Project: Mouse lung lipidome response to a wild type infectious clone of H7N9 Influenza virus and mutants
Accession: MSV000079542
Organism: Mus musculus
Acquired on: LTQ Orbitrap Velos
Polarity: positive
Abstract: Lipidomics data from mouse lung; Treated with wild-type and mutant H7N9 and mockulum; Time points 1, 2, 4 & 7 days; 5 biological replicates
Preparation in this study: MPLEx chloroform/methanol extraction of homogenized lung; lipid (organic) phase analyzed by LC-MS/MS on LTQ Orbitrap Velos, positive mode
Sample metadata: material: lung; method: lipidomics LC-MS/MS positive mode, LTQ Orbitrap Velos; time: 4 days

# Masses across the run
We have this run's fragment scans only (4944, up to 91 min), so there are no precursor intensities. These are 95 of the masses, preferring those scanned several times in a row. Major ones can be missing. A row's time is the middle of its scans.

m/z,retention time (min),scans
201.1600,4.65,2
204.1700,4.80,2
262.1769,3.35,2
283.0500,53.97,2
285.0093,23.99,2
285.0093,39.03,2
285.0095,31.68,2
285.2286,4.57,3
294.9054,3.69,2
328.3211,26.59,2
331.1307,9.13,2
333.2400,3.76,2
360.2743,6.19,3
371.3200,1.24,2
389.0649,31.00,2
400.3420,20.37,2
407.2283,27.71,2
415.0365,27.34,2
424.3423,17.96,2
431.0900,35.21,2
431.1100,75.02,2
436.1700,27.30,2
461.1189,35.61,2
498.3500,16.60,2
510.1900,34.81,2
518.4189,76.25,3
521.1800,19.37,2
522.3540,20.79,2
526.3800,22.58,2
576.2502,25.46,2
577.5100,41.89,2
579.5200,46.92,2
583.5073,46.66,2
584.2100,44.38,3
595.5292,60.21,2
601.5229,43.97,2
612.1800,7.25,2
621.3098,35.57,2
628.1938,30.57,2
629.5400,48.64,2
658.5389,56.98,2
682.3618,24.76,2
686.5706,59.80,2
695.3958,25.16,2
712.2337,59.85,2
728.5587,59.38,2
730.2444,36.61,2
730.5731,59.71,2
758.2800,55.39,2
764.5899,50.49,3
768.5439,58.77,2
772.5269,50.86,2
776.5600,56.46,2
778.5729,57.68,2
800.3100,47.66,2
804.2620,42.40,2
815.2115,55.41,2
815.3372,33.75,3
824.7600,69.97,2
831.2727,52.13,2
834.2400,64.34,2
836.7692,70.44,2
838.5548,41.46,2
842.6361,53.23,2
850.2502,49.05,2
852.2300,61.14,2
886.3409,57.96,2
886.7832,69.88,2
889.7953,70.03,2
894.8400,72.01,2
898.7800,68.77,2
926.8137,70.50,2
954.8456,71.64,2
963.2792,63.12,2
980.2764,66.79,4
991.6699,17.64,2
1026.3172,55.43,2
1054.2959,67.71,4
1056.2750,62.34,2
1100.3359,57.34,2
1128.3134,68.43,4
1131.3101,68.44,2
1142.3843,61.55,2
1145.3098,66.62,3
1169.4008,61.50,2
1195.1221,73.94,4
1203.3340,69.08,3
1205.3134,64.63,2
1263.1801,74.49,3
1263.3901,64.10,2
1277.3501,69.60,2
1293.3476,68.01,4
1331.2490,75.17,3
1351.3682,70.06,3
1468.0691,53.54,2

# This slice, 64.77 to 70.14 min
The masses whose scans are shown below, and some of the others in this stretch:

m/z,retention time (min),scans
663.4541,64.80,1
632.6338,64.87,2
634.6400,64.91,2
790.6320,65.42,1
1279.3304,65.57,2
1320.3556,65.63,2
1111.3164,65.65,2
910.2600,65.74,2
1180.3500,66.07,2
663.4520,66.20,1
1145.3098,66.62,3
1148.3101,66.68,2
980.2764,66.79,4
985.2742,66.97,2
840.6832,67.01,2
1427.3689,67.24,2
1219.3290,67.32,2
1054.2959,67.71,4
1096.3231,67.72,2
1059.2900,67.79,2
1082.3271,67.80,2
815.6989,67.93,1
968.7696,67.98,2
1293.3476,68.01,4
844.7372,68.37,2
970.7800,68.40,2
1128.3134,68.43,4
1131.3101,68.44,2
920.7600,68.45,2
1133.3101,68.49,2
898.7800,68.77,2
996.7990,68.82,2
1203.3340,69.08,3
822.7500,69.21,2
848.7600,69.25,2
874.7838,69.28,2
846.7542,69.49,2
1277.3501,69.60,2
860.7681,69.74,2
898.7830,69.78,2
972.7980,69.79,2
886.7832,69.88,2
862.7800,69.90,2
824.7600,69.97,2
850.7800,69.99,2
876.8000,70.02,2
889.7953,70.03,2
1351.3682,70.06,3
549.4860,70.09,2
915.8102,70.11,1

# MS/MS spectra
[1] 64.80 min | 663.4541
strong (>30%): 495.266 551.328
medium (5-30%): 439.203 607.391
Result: Likely Tris(2,4-di-tert-butylphenyl)phosphate, CC(C)(C)c1ccc(OP(=O)(Oc2ccc(C(C)(C)C)cc2C(C)(C)C)Oc2ccc(C(C)(C)C)cc2C(C)(C)C)c(C(C)(C)C)c1 (C42H63O4P, [M+H]+). (p = 0.80). Class: Organic phosphoric acids and derivatives.
Peaks:
607.391 = C38H56O4P+
551.328 = C34H48O4P+
495.266 = C30H40O4P+
439.203 = C26H32O4P+
Structure candidates for C42H63O4P [M+H]+, most likely first:
0.80 Tris(2,4-di-tert-butylphenyl)phosphate, CC(C)(C)c1ccc(OP(=O)(Oc2ccc(C(C)(C)C)cc2C(C)(C)C)Oc2ccc(C(C)(C)C)cc2C(C)(C)C)c(C(C)(C)C)c1
0.04 tris(3,5-ditert-butylphenyl) phosphate, CC(C)(C)c1cc(OP(=O)(Oc2cc(C(C)(C)C)cc(C(C)(C)C)c2)Oc2cc(C(C)(C)C)cc(C(C)(C)C)c2)cc(C(C)(C)C)c1
0.16 something else

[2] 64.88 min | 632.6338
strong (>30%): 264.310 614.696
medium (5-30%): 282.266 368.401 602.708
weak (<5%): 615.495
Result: Reads as inorganic or metal-containing ion. (p = 0.80)

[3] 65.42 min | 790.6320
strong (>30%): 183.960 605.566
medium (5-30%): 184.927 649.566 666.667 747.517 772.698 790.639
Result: Tentative composition C44H89NO8P+. Much of the strong signal is not assigned to this ion.

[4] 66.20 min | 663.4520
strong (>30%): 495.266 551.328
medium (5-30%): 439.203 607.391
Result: Likely Tris(2,4-di-tert-butylphenyl)phosphate, CC(C)(C)c1ccc(OP(=O)(Oc2ccc(C(C)(C)C)cc2C(C)(C)C)Oc2ccc(C(C)(C)C)cc2C(C)(C)C)c(C(C)(C)C)c1 (C42H63O4P, [M+H]+). (p = 0.80). Class: Organic phosphoric acids and derivatives.
Peaks:
607.391 = C38H56O4P+
551.328 = C34H48O4P+
495.266 = C30H40O4P+
439.203 = C26H32O4P+
Structure candidates for C42H63O4P [M+H]+, most likely first:
0.80 Tris(2,4-di-tert-butylphenyl)phosphate, CC(C)(C)c1ccc(OP(=O)(Oc2ccc(C(C)(C)C)cc2C(C)(C)C)Oc2ccc(C(C)(C)C)cc2C(C)(C)C)c(C(C)(C)C)c1
0.04 tris(3,5-ditert-butylphenyl) phosphate, CC(C)(C)c1cc(OP(=O)(Oc2cc(C(C)(C)C)cc(C(C)(C)C)c2)Oc2cc(C(C)(C)C)cc(C(C)(C)C)c2)cc(C(C)(C)C)c1
0.16 something else

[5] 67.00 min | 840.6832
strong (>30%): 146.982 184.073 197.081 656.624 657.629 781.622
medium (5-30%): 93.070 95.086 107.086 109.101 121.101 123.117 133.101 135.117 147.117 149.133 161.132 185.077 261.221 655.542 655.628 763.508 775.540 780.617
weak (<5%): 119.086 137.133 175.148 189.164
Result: Low-mass fragments fit 161.132 C12H17+, 149.133 C11H17+, 147.117 C11H15+, 135.117 C10H15+, 133.101 C10H13+, 123.117 C9H15+, 121.101 C9H13+, 109.101 C8H13+, 107.086 C8H11+, 95.086 C7H11+, 93.070 C7H9+.

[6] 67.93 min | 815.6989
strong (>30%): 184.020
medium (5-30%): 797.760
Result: Tentative composition C47H96N2O6P+. This scan alone may not settle the call.

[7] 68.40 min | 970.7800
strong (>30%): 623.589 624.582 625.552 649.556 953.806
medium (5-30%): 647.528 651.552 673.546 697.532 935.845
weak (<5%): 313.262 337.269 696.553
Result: Tentative composition C63H104NO6+. This scan alone may not settle the call.

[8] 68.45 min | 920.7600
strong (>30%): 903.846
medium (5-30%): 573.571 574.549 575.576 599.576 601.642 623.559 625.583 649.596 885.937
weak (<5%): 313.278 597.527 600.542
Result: Tentative composition C59H100NO6+. What was isolated is the M+2 isotope of that ion.

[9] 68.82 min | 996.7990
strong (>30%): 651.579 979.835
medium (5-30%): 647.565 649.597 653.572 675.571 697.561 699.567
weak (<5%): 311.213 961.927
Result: Ion formula C65H106NO6+; adduct and structure open. (p = 0.98). Class: Glycerolipids. This scan alone may not settle the call.
Peaks:
697.561 = C44H75NO5+•
675.571 = C46H75O3+
653.572 = C40H77O6+
647.565 = C44H73NO2+•

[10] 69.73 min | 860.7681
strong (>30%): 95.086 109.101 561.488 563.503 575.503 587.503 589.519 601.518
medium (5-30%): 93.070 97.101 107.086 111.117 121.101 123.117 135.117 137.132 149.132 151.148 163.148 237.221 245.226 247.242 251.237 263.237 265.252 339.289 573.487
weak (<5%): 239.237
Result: [M+NH4]+ of TG 51:3, C54H98O6 (rule-based lipid annotation).
Peaks:
601.518 = C39H69O4+
589.519 = C38H69O4+
587.503 = C38H67O4+
575.503 = C37H67O4+
573.487 = C37H65O4+
563.503 = C36H67O4+
561.488 = C36H65O4+
339.289 = C21H39O3+
265.252 = C18H33O+
263.237 = C18H31O+
251.237 = C17H31O+
247.242 = C18H31+
245.226 = C18H29+
239.237 = C16H31O+
237.221 = C16H29O+
163.148 = C12H19+
151.148 = C11H19+
149.132 = C11H17+
137.132 = C10H17+
135.117 = C10H15+
123.117 = C9H15+
121.101 = C9H13+
111.117 = C8H15+
109.101 = C8H13+
107.086 = C8H11+
97.101 = C7H13+
95.086 = C7H11+
93.070 = C7H9+

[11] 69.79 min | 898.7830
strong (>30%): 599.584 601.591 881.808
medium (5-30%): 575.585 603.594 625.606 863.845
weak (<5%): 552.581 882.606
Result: Ion formula C57H104NO6+; adduct and structure open. This scan alone may not settle the call. Much of the strong signal is not assigned to this ion.

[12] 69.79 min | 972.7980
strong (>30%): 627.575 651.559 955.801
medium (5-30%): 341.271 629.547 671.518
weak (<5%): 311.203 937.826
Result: Tentative composition C63H106NO6+. This scan alone may not settle the call. (p = 0.69).
Peaks:
955.801 = C63H105NO5+•
627.575 = C45H73N+•
341.271 = C23H35NO+•

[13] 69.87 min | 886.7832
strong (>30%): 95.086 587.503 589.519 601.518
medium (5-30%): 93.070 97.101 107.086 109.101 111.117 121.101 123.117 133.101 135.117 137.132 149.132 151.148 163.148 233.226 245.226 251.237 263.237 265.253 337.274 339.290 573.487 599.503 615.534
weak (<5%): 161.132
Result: Level 3: TG 53:4 | C56H100O6 | [M+NH4]+.
Peaks:
615.534 = C40H71O4+
601.518 = C39H69O4+
599.503 = C39H67O4+
589.519 = C38H69O4+
587.503 = C38H67O4+
573.487 = C37H65O4+
339.290 = C21H39O3+
337.274 = C21H37O3+
265.253 = C18H33O+
263.237 = C18H31O+
251.237 = C17H31O+
245.226 = C18H29+
233.226 = C17H29+
163.148 = C12H19+
161.132 = C12H17+
151.148 = C11H19+
149.132 = C11H17+
137.132 = C10H17+
135.117 = C10H15+
133.101 = C10H13+
123.117 = C9H15+
121.101 = C9H13+
111.117 = C8H15+
109.101 = C8H13+
107.086 = C8H11+
97.101 = C7H13+
95.086 = C7H11+
93.070 = C7H9+

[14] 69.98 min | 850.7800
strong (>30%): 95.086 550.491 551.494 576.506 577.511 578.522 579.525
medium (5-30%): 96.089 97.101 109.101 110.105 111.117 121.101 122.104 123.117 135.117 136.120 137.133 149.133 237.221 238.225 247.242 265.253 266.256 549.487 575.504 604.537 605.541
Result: Tentative composition C53H102NO6+. What was isolated is the M+2 isotope of that ion.

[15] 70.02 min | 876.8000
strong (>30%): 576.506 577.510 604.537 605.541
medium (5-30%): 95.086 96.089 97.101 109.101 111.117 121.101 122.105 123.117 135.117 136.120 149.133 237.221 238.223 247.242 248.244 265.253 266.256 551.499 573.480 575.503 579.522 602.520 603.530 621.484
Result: Ion formula C55H106NO6+; adduct and structure open.

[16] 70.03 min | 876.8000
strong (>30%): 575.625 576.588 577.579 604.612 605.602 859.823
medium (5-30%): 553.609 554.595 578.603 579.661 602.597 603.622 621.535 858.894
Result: Tentative composition C55H106NO6+.

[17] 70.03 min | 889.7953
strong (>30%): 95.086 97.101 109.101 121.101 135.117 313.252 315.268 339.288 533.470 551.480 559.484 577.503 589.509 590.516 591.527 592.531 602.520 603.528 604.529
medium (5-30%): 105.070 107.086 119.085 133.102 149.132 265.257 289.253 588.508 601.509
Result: Tentative composition C55H105N2O6+. This ion alone may not settle the call. (p = 0.67).
Peaks:
604.529 = C38H70NO4+
603.528 = C34H71N2O6+
601.509 = C38H67NO4+•
592.531 = C37H70NO4+
590.516 = C37H68NO4+
589.509 = C37H67NO4+•
559.484 = C35H63N2O3+
551.480 = C33H63N2O4+
533.470 = C33H61N2O3+
339.288 = C21H39O3+
315.268 = C22H35O+
313.252 = C22H33O+
289.253 = C20H33O+
149.132 = C11H17+
135.117 = C10H15+
133.102 = C10H13+
121.101 = C9H13+
119.085 = C9H11+
109.101 = C8H13+
107.086 = C8H11+
105.070 = C8H9+
97.101 = C7H13+
95.086 = C7H11+

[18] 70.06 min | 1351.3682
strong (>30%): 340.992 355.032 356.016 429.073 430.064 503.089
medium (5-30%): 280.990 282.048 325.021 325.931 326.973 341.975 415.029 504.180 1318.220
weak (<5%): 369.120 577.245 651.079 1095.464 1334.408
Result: Reads as siloxane background ion. This scan alone may not settle the call. (p = 0.93)

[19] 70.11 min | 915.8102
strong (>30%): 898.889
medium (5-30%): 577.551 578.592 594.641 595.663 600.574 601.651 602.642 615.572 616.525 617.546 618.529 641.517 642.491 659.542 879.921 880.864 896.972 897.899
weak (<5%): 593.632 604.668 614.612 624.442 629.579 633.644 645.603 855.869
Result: Tentative composition C57H107N2O6+. This ion alone may not settle the call.

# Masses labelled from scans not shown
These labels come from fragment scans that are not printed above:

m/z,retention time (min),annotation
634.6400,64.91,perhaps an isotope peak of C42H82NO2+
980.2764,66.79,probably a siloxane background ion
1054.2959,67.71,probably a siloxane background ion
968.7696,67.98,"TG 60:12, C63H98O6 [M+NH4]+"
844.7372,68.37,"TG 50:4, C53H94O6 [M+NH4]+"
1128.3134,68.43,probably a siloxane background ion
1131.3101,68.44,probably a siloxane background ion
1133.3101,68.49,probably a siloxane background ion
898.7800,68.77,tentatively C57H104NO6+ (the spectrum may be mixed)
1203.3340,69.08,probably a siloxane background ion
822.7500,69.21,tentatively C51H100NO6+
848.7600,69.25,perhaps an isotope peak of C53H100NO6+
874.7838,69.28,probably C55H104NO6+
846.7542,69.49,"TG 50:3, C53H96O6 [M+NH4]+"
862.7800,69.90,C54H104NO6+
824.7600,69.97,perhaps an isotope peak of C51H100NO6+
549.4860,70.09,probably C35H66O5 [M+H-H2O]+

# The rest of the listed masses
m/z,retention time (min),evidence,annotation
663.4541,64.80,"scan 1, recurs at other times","likely Tris(2,4-di-tert-butylphenyl)phosphate, C42H63O4P [M+H]+, usually a lab contaminant (perhaps background, or a peak's tail)"
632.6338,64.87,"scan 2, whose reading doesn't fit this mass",no label
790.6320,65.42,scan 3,tentatively C44H89NO8P+ (the spectrum may be mixed)
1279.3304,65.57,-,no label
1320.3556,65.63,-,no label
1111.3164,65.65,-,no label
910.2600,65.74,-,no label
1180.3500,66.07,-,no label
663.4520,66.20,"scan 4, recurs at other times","likely Tris(2,4-di-tert-butylphenyl)phosphate, C42H63O4P [M+H]+, usually a lab contaminant (perhaps background, or a peak's tail)"
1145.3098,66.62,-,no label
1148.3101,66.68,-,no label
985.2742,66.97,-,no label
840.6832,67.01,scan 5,no label
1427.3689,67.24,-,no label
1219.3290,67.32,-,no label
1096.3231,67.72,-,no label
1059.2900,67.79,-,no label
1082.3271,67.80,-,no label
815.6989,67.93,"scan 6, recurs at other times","tentatively C47H96N2O6P+ (perhaps background, or a peak's tail)"
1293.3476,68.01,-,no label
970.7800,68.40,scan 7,tentatively C63H104NO6+
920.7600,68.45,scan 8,perhaps an isotope peak of C59H100NO6+
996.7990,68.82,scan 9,probably C65H106NO6+
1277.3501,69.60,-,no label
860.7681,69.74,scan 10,"TG 51:3, C54H98O6 [M+NH4]+"
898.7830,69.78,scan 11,probably C57H104NO6+ (the spectrum may be mixed)
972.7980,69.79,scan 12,tentatively C63H106NO6+
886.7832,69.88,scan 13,"TG 53:4, C56H100O6 [M+NH4]+"
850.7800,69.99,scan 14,perhaps an isotope peak of C53H102NO6+
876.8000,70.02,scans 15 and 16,probably C55H106NO6+
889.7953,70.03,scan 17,tentatively C55H105N2O6+
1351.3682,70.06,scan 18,probably a siloxane background ion
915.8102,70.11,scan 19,tentatively C57H107N2O6+